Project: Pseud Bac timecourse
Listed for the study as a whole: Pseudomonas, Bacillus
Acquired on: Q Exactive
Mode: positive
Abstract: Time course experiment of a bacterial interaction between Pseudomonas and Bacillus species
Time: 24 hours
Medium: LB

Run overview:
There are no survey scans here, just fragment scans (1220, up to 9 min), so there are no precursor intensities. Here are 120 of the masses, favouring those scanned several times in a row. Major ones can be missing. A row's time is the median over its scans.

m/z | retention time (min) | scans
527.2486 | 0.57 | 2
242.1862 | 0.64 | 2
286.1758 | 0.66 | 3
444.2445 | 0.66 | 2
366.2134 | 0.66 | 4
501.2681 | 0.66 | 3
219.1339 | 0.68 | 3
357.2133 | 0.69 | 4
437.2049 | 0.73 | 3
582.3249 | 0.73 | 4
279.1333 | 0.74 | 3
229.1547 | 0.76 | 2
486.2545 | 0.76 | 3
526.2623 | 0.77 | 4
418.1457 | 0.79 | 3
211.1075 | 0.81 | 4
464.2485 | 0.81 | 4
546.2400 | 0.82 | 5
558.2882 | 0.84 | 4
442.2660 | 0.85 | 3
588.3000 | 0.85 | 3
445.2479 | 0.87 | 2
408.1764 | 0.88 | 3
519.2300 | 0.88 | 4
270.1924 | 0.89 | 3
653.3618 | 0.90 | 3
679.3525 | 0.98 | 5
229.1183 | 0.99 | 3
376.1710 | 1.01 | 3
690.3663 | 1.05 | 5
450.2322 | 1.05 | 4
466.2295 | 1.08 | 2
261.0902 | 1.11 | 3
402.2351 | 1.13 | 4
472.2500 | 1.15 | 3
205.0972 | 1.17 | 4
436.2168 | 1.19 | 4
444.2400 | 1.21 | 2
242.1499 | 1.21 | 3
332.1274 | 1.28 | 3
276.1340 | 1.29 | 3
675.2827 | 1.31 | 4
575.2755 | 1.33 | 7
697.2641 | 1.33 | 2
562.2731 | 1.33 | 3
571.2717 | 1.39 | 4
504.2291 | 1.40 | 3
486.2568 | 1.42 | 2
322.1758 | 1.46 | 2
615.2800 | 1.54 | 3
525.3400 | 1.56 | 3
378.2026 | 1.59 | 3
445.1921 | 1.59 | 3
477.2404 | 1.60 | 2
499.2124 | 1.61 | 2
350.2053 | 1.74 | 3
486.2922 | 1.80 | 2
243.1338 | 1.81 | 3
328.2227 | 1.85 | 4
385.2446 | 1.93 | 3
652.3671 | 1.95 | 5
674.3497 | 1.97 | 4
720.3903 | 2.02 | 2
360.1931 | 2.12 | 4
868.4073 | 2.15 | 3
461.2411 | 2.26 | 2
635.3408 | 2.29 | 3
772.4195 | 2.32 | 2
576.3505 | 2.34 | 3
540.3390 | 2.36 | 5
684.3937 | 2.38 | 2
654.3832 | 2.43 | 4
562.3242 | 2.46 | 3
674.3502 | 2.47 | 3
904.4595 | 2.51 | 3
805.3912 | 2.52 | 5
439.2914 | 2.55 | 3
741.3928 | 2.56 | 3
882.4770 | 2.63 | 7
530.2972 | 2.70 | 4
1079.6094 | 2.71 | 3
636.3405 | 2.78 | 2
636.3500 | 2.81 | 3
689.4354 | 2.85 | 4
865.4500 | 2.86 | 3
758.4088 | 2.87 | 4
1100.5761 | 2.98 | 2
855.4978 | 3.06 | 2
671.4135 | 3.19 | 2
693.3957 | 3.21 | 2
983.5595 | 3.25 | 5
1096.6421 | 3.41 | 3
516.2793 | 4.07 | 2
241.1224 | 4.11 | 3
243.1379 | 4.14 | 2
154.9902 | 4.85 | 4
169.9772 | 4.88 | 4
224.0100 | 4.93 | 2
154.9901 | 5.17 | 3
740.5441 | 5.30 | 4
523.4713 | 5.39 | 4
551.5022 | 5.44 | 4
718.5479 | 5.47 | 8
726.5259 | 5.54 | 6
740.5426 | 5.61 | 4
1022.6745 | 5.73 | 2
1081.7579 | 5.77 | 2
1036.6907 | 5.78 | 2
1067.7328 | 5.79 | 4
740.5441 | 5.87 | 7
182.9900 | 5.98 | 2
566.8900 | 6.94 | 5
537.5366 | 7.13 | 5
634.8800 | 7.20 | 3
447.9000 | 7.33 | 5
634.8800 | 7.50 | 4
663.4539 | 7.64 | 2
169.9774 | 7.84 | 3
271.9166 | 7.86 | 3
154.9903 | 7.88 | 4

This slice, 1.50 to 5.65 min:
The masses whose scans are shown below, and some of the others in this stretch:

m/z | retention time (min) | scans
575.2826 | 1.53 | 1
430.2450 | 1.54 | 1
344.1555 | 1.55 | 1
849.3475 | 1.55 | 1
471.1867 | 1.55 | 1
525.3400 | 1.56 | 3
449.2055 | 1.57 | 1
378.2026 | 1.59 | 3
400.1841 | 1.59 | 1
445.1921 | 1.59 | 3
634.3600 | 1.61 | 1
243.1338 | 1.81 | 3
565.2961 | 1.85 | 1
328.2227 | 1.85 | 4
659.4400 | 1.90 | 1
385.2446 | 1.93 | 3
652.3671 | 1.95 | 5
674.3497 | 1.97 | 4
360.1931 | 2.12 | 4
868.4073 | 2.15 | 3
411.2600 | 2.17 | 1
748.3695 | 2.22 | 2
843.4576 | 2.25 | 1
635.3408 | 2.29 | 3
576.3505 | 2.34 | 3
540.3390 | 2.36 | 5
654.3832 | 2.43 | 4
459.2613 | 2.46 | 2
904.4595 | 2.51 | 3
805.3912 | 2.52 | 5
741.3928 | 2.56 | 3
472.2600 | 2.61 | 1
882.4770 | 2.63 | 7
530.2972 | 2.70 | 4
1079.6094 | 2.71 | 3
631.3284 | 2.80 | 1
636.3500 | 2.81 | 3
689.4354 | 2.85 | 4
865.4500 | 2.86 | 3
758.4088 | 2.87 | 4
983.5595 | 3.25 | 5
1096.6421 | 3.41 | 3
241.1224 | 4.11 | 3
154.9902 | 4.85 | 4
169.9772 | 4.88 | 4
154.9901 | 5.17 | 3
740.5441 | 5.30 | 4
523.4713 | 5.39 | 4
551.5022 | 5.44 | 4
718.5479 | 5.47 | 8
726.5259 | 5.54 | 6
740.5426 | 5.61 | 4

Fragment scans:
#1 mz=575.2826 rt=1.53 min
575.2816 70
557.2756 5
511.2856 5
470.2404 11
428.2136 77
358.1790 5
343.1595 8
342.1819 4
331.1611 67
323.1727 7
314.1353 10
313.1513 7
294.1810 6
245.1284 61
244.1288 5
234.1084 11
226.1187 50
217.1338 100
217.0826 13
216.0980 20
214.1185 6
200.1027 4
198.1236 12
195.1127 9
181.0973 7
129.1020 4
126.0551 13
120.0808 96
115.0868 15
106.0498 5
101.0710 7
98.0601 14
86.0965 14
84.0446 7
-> [M+H]+ of C27H38N6O8; probably NC(=O)CCC(NC(=O)C1CCCN1C(=O)C1CCCN1C(=O)C(N)Cc1ccccc1)C(=O)NC(CO)C(=O)O or a near isomer. Estimated probability 0.78. Class: Polypeptides.
Assigned peaks:
m/z 84.0446 C4H6NO+
m/z 86.0965 C5H12N+
m/z 98.0601 C5H8NO+
m/z 101.0710 C4H9N2O+
m/z 106.0498 C3H8NO3+
m/z 115.0868 C5H11N2O+
m/z 120.0808 C8H10N+
m/z 126.0551 C6H8NO2+
m/z 129.1020 C6H13N2O+
m/z 181.0973 C9H13N2O2+
m/z 195.1127 C10H15N2O2+
m/z 198.1236 C9H16N3O2+
m/z 200.1027 C8H14N3O3+
m/z 214.1185 C9H16N3O3+
m/z 216.0980 C8H14N3O4+
m/z 217.1338 C13H17N2O+
m/z 226.1187 C10H16N3O3+
m/z 234.1084 C8H16N3O5+
m/z 244.1288 C10H18N3O4+
m/z 245.1284 C14H17N2O2+
m/z 294.1810 C15H24N3O3+
m/z 313.1513 C13H21N4O5+
m/z 314.1353 C13H20N3O6+
m/z 331.1611 C13H23N4O6+
m/z 342.1819 C19H24N3O3+
m/z 358.1790 C24H24NO2+
m/z 428.2136 C18H30N5O7+
m/z 470.2404 C24H32N5O5+
m/z 575.2816 C27H39N6O8+ (precursor)

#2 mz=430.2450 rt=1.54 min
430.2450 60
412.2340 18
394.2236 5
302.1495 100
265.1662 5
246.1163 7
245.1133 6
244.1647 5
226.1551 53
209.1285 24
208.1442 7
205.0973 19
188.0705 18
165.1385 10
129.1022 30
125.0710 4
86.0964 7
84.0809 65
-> [M+H]+ of C22H31N5O4; probably NCCCCC(N)C(=O)N1CCCC1C(=O)NC(Cc1c[nH]c2ccccc12)C(=O)O or a near isomer. Estimated probability 0.72.
Assigned peaks:
m/z 84.0809 C5H10N+
m/z 86.0964 C5H12N+
m/z 125.0710 C6H9N2O+
m/z 129.1022 C6H13N2O+
m/z 165.1385 C10H17N2+
m/z 188.0705 C11H10NO2+
m/z 205.0973 C11H13N2O2+
m/z 208.1442 C11H18N3O+
m/z 209.1285 C11H17N2O2+
m/z 226.1551 C11H20N3O2+
m/z 244.1647 C11H22N3O3+
m/z 265.1662 C13H21N4O2+
m/z 302.1495 C16H20N3O3+
m/z 394.2236 C22H28N5O2+ loss of 2 H2O
m/z 412.2340 C22H30N5O3+ loss of H2O
m/z 430.2450 C22H32N5O4+ (precursor)

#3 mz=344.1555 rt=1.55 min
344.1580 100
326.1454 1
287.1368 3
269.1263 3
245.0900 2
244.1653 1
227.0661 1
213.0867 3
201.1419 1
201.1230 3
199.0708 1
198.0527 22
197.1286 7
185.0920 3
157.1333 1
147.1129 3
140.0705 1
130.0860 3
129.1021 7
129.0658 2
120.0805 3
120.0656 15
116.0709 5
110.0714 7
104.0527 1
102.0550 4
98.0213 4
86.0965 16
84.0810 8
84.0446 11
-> Best ion formula, uncertain: C16H23N3NaO4+. Estimated probability 0.60.
Assigned peaks:
m/z 84.0446 C4H6NO+
m/z 84.0810 C5H10N+
m/z 86.0965 C5H12N+
m/z 98.0213 C2H5NNaO2+
m/z 102.0550 C4H8NO2+
m/z 110.0714 C5H8N3+
m/z 116.0709 C5H10NO2+
m/z 120.0656 C4H10NO3+
m/z 120.0805 C8H10N+
m/z 129.0658 C5H9N2O2+
m/z 129.1021 C6H13N2O+
m/z 130.0860 C6H12NO2+
m/z 140.0705 C7H10NO2+
m/z 147.1129 C6H15N2O2+
m/z 157.1333 C8H17N2O+
m/z 185.0920 C8H13N2O3+
m/z 197.1286 C10H17N2O2+
m/z 198.0527 C10H9NNaO2+
m/z 199.0708 C8H11N2O4+
m/z 201.1230 C9H17N2O3+
m/z 213.0867 C9H13N2O4+
m/z 245.0900 C11H14N2NaO3+ loss of C5H9NO
m/z 269.1263 C14H18N2NaO2+ loss of C2H5NO2
m/z 287.1368 C14H20N2NaO3+ loss of C2H3NO
m/z 344.1580 C16H23N3NaO4+ (precursor)

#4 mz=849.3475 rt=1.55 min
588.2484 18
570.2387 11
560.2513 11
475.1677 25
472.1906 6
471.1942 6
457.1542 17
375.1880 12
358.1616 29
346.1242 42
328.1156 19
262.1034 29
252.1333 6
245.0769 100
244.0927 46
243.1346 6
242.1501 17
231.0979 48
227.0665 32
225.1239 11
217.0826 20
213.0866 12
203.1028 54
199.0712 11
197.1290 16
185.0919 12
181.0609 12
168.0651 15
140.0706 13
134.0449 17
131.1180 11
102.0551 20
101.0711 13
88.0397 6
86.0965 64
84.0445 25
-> C33H53N8O18+; most likely C33H52N8O18 as [M+H]+. No structure assigned. Estimated probability 0.86.
Assigned peaks:
m/z 84.0445 C4H6NO+
m/z 86.0965 C5H12N+
m/z 88.0397 C3H6NO2+
m/z 101.0711 C4H9N2O+
m/z 102.0551 C4H8NO2+
m/z 131.1180 C6H15N2O+
m/z 134.0449 C4H8NO4+
m/z 140.0706 C7H10NO2+
m/z 168.0651 C8H10NO3+
m/z 181.0609 C8H9N2O3+
m/z 185.0919 C8H13N2O3+
m/z 197.1290 C10H17N2O2+
m/z 199.0712 C8H11N2O4+
m/z 203.1028 C8H15N2O4+
m/z 213.0866 C9H13N2O4+
m/z 225.1239 C11H17N2O3+
m/z 227.0665 C9H11N2O5+
m/z 242.1501 C11H20N3O3+
m/z 244.0927 C9H14N3O5+
m/z 245.0769 C9H13N2O6+
m/z 262.1034 C9H16N3O6+
m/z 328.1156 C14H14N7O3+
m/z 346.1242 C13H20N3O8+

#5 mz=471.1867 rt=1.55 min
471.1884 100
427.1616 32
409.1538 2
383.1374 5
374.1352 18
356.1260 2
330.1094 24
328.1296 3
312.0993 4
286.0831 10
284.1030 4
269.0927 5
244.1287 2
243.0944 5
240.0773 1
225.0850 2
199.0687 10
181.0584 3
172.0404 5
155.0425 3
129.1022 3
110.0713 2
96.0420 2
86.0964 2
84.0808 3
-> [M+Na]+ of C18H32N4O7S; probably CSCCC(NC(=O)C(NC(=O)C(N)C(C)O)C(C)O)C(=O)N1CCCC1C(=O)O or a near isomer. Estimated probability 0.74. Class: Carboxylic acids and derivatives.
Assigned peaks:
m/z 84.0808 C5H10N+
m/z 86.0964 C5H12N+
m/z 96.0420 C3H7NNaO+
m/z 110.0713 C5H8N3+
m/z 129.1022 C6H13N2O+
m/z 155.0425 C4H8N2NaO3+
m/z 172.0404 C5H11NNaO2S+
m/z 181.0584 C6H10N2NaO3+
m/z 199.0687 C6H12N2NaO4+
m/z 225.0850 C8H14N2NaO4+
m/z 244.1287 C10H18N3O4+
m/z 286.0831 C9H17N3NaO4S+
m/z 312.0993 C11H19N3NaO4S+
m/z 328.1296 C12H23N3NaO4S+
m/z 330.1094 C11H21N3NaO5S+
m/z 356.1260 C13H23N3NaO5S+
m/z 374.1352 C13H25N3NaO6S+ loss of C5H7NO
m/z 427.1616 C16H28N4NaO6S+ loss of C2H4O
m/z 471.1884 C18H32N4NaO7S+ (precursor)

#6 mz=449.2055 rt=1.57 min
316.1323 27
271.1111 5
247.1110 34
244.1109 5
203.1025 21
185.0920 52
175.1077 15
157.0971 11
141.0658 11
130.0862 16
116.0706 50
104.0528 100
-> Comes out with scan 5, and together they fit one molecule, C18H32N4O7S, as [M+Na]+ there and [M+H]+ here. [M+H]+ of C18H32N4O7S; a weak lead is CSCCC(NC(=O)C(NC(=O)C(N)C(C)O)C(C)O)C(=O)N1CCCC1C(=O)O or something close to it. Estimated probability 0.55.
Assigned peaks:
m/z 104.0528 C4H10NS+
m/z 116.0706 C5H10NO2+
m/z 130.0862 C6H12NO2+
m/z 141.0658 C6H9N2O2+
m/z 157.0971 C7H13N2O2+
m/z 175.1077 C7H15N2O3+
m/z 185.0920 C8H13N2O3+
m/z 203.1025 C8H15N2O4+
m/z 244.1109 C10H18N3O2S+
m/z 247.1110 C10H19N2O3S+
m/z 271.1111 C12H19N2O3S+
m/z 316.1323 C13H22N3O4S+

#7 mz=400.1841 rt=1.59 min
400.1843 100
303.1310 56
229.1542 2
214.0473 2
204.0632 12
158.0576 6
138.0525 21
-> [M+Na]+ of C19H27N3O5; a weak lead is Tyr-Val-Pro, CC(C)C(NC(=O)C(N)Cc1ccc(O)cc1)C(=O)N1CCCC1C(=O)O or something close to it. Estimated probability 0.52. Class: Carboxylic acids and derivatives.
Candidates for C19H27N3O5 [M+Na]+, with the chance of each:
Tyr-Val-Pro, CC(C)C(NC(=O)C(N)Cc1ccc(O)cc1)C(=O)N1CCCC1C(=O)O 0.19
Val-Tyr-Pro, CC(C)C(N)C(=O)NC(Cc1ccc(O)cc1)C(=O)N1CCCC1C(=O)O 0.12
none of these 0.69
Assigned peaks:
m/z 138.0525 C5H9NNaO2+
m/z 158.0576 C8H9NNaO+
m/z 204.0632 C9H11NNaO3+
m/z 214.0473 C10H9NNaO3+
m/z 229.1542 C11H21N2O3+
m/z 303.1310 C14H20N2NaO4+ loss of C5H7NO
m/z 400.1843 C19H27N3NaO5+ (precursor)

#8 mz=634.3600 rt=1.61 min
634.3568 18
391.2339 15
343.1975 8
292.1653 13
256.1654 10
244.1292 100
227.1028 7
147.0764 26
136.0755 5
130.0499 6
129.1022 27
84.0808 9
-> By mass alone: 147.0764 C5H11N2O3+, 130.0499 C5H8NO3+, 129.1022 C6H13N2O+, 84.0808 C5H10N+. Formula candidates: C35H48N5O6+, score 0.11. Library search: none.

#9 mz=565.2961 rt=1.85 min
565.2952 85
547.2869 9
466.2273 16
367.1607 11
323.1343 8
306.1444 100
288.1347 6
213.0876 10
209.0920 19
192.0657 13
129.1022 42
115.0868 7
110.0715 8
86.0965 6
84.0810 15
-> Best ion formula, uncertain: C24H42N6NaO8+. Estimated probability 0.51.
Assigned peaks:
m/z 84.0810 C5H10N+
m/z 86.0965 C5H12N+
m/z 110.0715 C5H8N3+
m/z 115.0868 C5H11N2O+
m/z 129.1022 C6H13N2O+
m/z 192.0657 C10H10NO3+
m/z 209.0920 C10H13N2O3+
m/z 306.1444 C15H20N3O4+
m/z 323.1343 C14H19N4O5+
m/z 367.1607 C16H23N4O6+
m/z 466.2273 C19H33N5NaO7+ loss of C5H9NO
m/z 547.2869 C24H40N6NaO7+ loss of H2O
m/z 565.2952 C24H42N6NaO8+ (precursor)

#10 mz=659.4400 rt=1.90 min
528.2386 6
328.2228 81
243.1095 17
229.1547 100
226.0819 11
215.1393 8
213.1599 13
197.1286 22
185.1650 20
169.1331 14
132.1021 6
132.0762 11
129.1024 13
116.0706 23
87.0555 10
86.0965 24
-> By mass alone: 132.1021 C6H14NO2+, 129.1024 C6H13N2O+, 116.0706 C5H10NO2+, 87.0555 C3H7N2O+, 86.0965 C5H12N+. No formula scored well. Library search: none.

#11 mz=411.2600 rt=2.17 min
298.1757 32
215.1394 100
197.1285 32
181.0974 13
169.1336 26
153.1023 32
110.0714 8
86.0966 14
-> C20H35N4O5+; most likely C20H34N4O5 as [M+H]+. No structure assigned. Estimated probability 0.90.
Assigned peaks:
m/z 86.0966 C5H12N+
m/z 110.0714 C5H8N3+
m/z 153.1023 C8H13N2O+
m/z 169.1336 C9H17N2O+
m/z 181.0974 C9H13N2O2+
m/z 197.1285 C10H17N2O2+
m/z 215.1394 C10H19N2O3+
m/z 298.1757 C14H24N3O4+

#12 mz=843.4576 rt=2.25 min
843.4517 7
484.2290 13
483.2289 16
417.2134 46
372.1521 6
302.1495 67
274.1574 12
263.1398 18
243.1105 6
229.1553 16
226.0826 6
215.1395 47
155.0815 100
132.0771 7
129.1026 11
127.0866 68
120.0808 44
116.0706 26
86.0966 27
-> Best ion formula, uncertain: C41H63N8O11+. Estimated probability 0.51.
Assigned peaks:
m/z 86.0966 C5H12N+
m/z 116.0706 C5H10NO2+
m/z 120.0808 C8H10N+
m/z 127.0866 C6H11N2O+
m/z 129.1026 C6H13N2O+
m/z 132.0771 C4H10N3O2+
m/z 155.0815 C7H11N2O2+
m/z 215.1395 C10H19N2O3+
m/z 229.1553 C11H21N2O3+
m/z 243.1105 C10H11N8+
m/z 263.1398 C14H19N2O3+
m/z 274.1574 C17H22O3+•
m/z 302.1495 C16H20N3O3+
m/z 372.1521 C14H22N5O7+
m/z 483.2289 C18H35N4O11+
m/z 843.4517 C41H63N8O11+ (precursor)

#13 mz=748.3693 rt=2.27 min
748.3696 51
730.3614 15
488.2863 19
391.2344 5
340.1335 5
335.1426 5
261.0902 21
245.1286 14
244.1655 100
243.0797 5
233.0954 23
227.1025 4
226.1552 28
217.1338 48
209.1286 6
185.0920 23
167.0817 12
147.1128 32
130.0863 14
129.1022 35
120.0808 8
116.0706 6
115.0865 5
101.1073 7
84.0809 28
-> [M+H]+ of C35H53N7O9S; probably CSCCC(NC(=O)C(N)CCC(=O)O)C(=O)N1CCCC1C(=O)NC(Cc1ccccc1)C(=O)N1CCCC1C(=O)NC(CCCCN)C(=O)O or a near isomer. Estimated probability 0.78.
Assigned peaks:
m/z 84.0809 C5H10N+
m/z 101.1073 C5H13N2+
m/z 115.0865 C5H11N2O+
m/z 116.0706 C5H10NO2+
m/z 120.0808 C8H10N+
m/z 129.1022 C6H13N2O+
m/z 130.0863 C6H12NO2+
m/z 147.1128 C6H15N2O2+
m/z 167.0817 C8H11N2O2+
m/z 185.0920 C8H13N2O3+
m/z 209.1286 C11H17N2O2+
m/z 217.1338 C13H17N2O+
m/z 226.1552 C11H20N3O2+
m/z 227.1025 C10H15N2O4+
m/z 244.1655 C11H22N3O3+
m/z 245.1286 C14H17N2O2+
m/z 391.2344 C20H31N4O4+
m/z 730.3614 C35H52N7O8S+ loss of H2O
m/z 748.3696 C35H54N7O9S+ (precursor)

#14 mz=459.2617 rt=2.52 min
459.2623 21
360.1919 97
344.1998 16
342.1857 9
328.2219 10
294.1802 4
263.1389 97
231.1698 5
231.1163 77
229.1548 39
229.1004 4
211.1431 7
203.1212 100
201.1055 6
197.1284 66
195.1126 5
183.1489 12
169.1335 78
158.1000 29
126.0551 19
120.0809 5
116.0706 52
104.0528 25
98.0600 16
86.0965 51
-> C24H35N4O5+; most likely C24H34N4O5 as [M+H]+. No structure assigned. Estimated probability 0.95. Class: Polypeptides.
Candidates for C24H34N4O5 [M+H]+, with the chance of each:
CC(C)C(N)C(=O)N1CCCC1C(=O)N1CCCC1C(=O)NC(Cc1ccccc1)C(=O)O (in silico) 0.21
none of these 0.79
Assigned peaks:
m/z 86.0965 C5H12N+
m/z 98.0600 C5H8NO+
m/z 116.0706 C5H10NO2+
m/z 120.0809 C8H10N+
m/z 126.0551 C6H8NO2+
m/z 169.1335 C9H17N2O+
m/z 183.1489 C10H19N2O+
m/z 195.1126 C10H15N2O2+
m/z 197.1284 C10H17N2O2+
m/z 211.1431 C11H19N2O2+
m/z 229.1004 C18H13+
m/z 229.1548 C11H21N2O3+
m/z 231.1163 C18H15+
m/z 231.1698 C11H23N2O3+
m/z 263.1389 C14H19N2O3+
m/z 294.1802 C15H24N3O3+
m/z 328.2219 C16H30N3O4+
m/z 344.1998 C22H24N4+•
m/z 360.1919 C19H26N3O4+ loss of C5H9NO
m/z 459.2623 C24H35N4O5+ (precursor)

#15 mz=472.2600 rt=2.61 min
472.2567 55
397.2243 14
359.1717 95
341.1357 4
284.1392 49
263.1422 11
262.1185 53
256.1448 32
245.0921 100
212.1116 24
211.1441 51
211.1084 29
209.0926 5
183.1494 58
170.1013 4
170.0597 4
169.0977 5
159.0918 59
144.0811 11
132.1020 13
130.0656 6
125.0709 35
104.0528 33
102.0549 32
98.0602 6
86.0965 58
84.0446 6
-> By mass alone: 169.0977 C8H13N2O2+, 159.0918 C10H11N2+, 144.0811 C10H10N+, 132.1020 C6H14NO2+, 130.0656 C9H8N+, 125.0709 C6H9N2O+, 102.0549 C4H8NO2+, 98.0602 C5H8NO+, 86.0965 C5H12N+, 84.0446 C4H6NO+. Often a marker: 159.0918 (tryptophan immonium), 86.0965 (leucine or isoleucine immonium); isomers are possible. No formula scored well. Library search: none.

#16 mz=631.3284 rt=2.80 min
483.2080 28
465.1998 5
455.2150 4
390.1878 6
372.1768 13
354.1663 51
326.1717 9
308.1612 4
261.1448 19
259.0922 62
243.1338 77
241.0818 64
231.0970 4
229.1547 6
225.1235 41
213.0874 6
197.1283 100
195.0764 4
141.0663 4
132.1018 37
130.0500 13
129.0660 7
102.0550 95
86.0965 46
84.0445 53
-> C27H47N6O11+; most likely C27H43N5O11 as [M+NH4]+. No structure assigned. Estimated probability 0.77. Class: Polypeptides.
Assigned peaks:
m/z 84.0445 C4H6NO+
m/z 86.0965 C5H12N+
m/z 102.0550 C4H8NO2+
m/z 129.0660 C5H9N2O2+
m/z 130.0500 C5H8NO3+
m/z 132.1018 C6H14NO2+
m/z 141.0663 C6H9N2O2+
m/z 195.0764 C9H11N2O3+
m/z 197.1283 C10H17N2O2+
m/z 225.1235 C11H17N2O3+
m/z 229.1547 C11H21N2O3+
m/z 231.0970 C9H15N2O5+
m/z 241.0818 C10H13N2O5+
m/z 243.1338 C11H19N2O4+
m/z 259.0922 C10H15N2O6+
m/z 308.1612 C15H22N3O4+
m/z 326.1717 C15H24N3O5+
m/z 354.1663 C16H24N3O6+
m/z 372.1768 C16H26N3O7+
m/z 390.1878 C16H28N3O8+
m/z 483.2080 C21H31N4O9+

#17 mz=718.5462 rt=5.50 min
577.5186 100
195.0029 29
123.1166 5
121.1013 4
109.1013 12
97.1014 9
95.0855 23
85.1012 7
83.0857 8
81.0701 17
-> By mass alone: 109.1013 C8H13+, 97.1014 C7H13+, 95.0855 C7H11+, 85.1012 C6H13+, 83.0857 C6H11+, 81.0701 C6H9+. No formula scored well. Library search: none.

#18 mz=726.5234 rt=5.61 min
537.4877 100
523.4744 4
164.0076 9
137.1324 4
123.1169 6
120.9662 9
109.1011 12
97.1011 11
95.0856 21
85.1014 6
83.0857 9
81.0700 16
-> By mass alone: 123.1169 C9H15+, 109.1011 C8H13+, 97.1011 C7H13+, 95.0856 C7H11+, 85.1014 C6H13+, 83.0857 C6H11+, 81.0700 C6H9+. No formula scored well. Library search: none.

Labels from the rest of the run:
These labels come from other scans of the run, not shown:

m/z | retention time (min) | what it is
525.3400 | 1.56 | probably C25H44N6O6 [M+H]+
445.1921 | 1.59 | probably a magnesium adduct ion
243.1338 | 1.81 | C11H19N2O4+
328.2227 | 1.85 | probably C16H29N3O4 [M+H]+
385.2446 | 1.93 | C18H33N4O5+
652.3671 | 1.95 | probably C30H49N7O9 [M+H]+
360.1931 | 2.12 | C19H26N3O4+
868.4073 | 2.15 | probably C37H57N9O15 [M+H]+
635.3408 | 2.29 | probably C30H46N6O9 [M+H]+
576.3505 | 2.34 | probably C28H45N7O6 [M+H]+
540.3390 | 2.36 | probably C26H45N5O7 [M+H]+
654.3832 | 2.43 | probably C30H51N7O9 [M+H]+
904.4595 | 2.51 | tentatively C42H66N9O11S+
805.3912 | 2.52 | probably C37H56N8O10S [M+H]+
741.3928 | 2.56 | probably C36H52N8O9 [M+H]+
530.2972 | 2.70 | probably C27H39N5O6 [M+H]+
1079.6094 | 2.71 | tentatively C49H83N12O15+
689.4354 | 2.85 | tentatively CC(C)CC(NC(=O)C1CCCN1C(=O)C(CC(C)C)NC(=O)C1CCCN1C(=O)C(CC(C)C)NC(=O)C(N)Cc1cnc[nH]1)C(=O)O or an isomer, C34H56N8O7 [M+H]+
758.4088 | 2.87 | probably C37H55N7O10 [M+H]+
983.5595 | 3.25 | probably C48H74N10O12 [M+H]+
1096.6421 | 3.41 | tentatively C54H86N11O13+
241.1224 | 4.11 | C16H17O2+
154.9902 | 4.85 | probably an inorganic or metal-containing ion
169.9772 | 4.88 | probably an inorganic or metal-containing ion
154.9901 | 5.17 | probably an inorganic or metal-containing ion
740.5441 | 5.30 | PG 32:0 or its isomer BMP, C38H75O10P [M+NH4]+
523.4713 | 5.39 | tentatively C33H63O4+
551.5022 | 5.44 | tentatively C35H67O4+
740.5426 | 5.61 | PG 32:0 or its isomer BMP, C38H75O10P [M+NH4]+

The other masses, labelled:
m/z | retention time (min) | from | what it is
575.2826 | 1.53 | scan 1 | likely NC(=O)CCC(NC(=O)C1CCCN1C(=O)C1CCCN1C(=O)C(N)Cc1ccccc1)C(=O)NC(CO)C(=O)O or an isomer, C27H38N6O8 [M+H]+
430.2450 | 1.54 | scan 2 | likely NCCCCC(N)C(=O)N1CCCC1C(=O)NC(Cc1c[nH]c2ccccc12)C(=O)O or an isomer, C22H31N5O4 [M+H]+
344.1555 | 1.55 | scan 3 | tentatively C16H23N3NaO4+
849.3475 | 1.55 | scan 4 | probably C33H52N8O18 [M+H]+
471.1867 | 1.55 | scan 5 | likely CSCCC(NC(=O)C(NC(=O)C(N)C(C)O)C(C)O)C(=O)N1CCCC1C(=O)O or an isomer, C18H32N4O7S [M+Na]+
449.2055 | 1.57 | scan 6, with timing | probably [M+H]+ of the molecule that gives 471.1867 (C18H32N4O7S)
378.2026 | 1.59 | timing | probably [M+H]+ of the molecule that gives 400.1841 (tentatively Tyr-Val-Pro or an isomer)
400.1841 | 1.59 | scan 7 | tentatively Tyr-Val-Pro or an isomer, C19H27N3O5 [M+Na]+
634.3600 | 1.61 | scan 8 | no label
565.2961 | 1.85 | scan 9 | tentatively C24H42N6NaO8+
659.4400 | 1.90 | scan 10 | no label
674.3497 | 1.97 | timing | probably [M+Na]+ of the molecule that gives 652.3671 (C30H49N7O9)
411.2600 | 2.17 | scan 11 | probably C20H34N4O5 [M+H]+
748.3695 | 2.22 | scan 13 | likely CSCCC(NC(=O)C(N)CCC(=O)O)C(=O)N1CCCC1C(=O)NC(Cc1ccccc1)C(=O)N1CCCC1C(=O)NC(CCCCN)C(=O)O or an isomer, C35H53N7O9S [M+H]+
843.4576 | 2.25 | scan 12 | tentatively C41H63N8O11+
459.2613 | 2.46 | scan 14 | probably C24H34N4O5 [M+H]+
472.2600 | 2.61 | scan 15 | no label
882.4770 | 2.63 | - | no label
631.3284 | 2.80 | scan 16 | probably C27H43N5O11 [M+NH4]+
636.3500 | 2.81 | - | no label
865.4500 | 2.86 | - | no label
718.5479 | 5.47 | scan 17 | no label
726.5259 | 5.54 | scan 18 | no label

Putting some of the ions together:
- At 1.55 min, 2 masses probably come from one molecule, likely CSCCC(NC(=O)C(NC(=O)C(N)C(C)O)C(C)O)C(=O)N1CCCC1C(=O)O or an isomer (C18H32N4O7S): 471.1867 [M+Na]+ and 449.2055 [M+H]+.
- At 1.59 min, 2 masses probably come from one molecule, tentatively Tyr-Val-Pro or an isomer (C19H27N3O5): 400.1841 [M+Na]+ and 378.2026 [M+H]+.
- At 1.95 min, 2 masses probably come from one molecule, C30H49N7O9: 652.3671 [M+H]+ and 674.3497 [M+Na]+.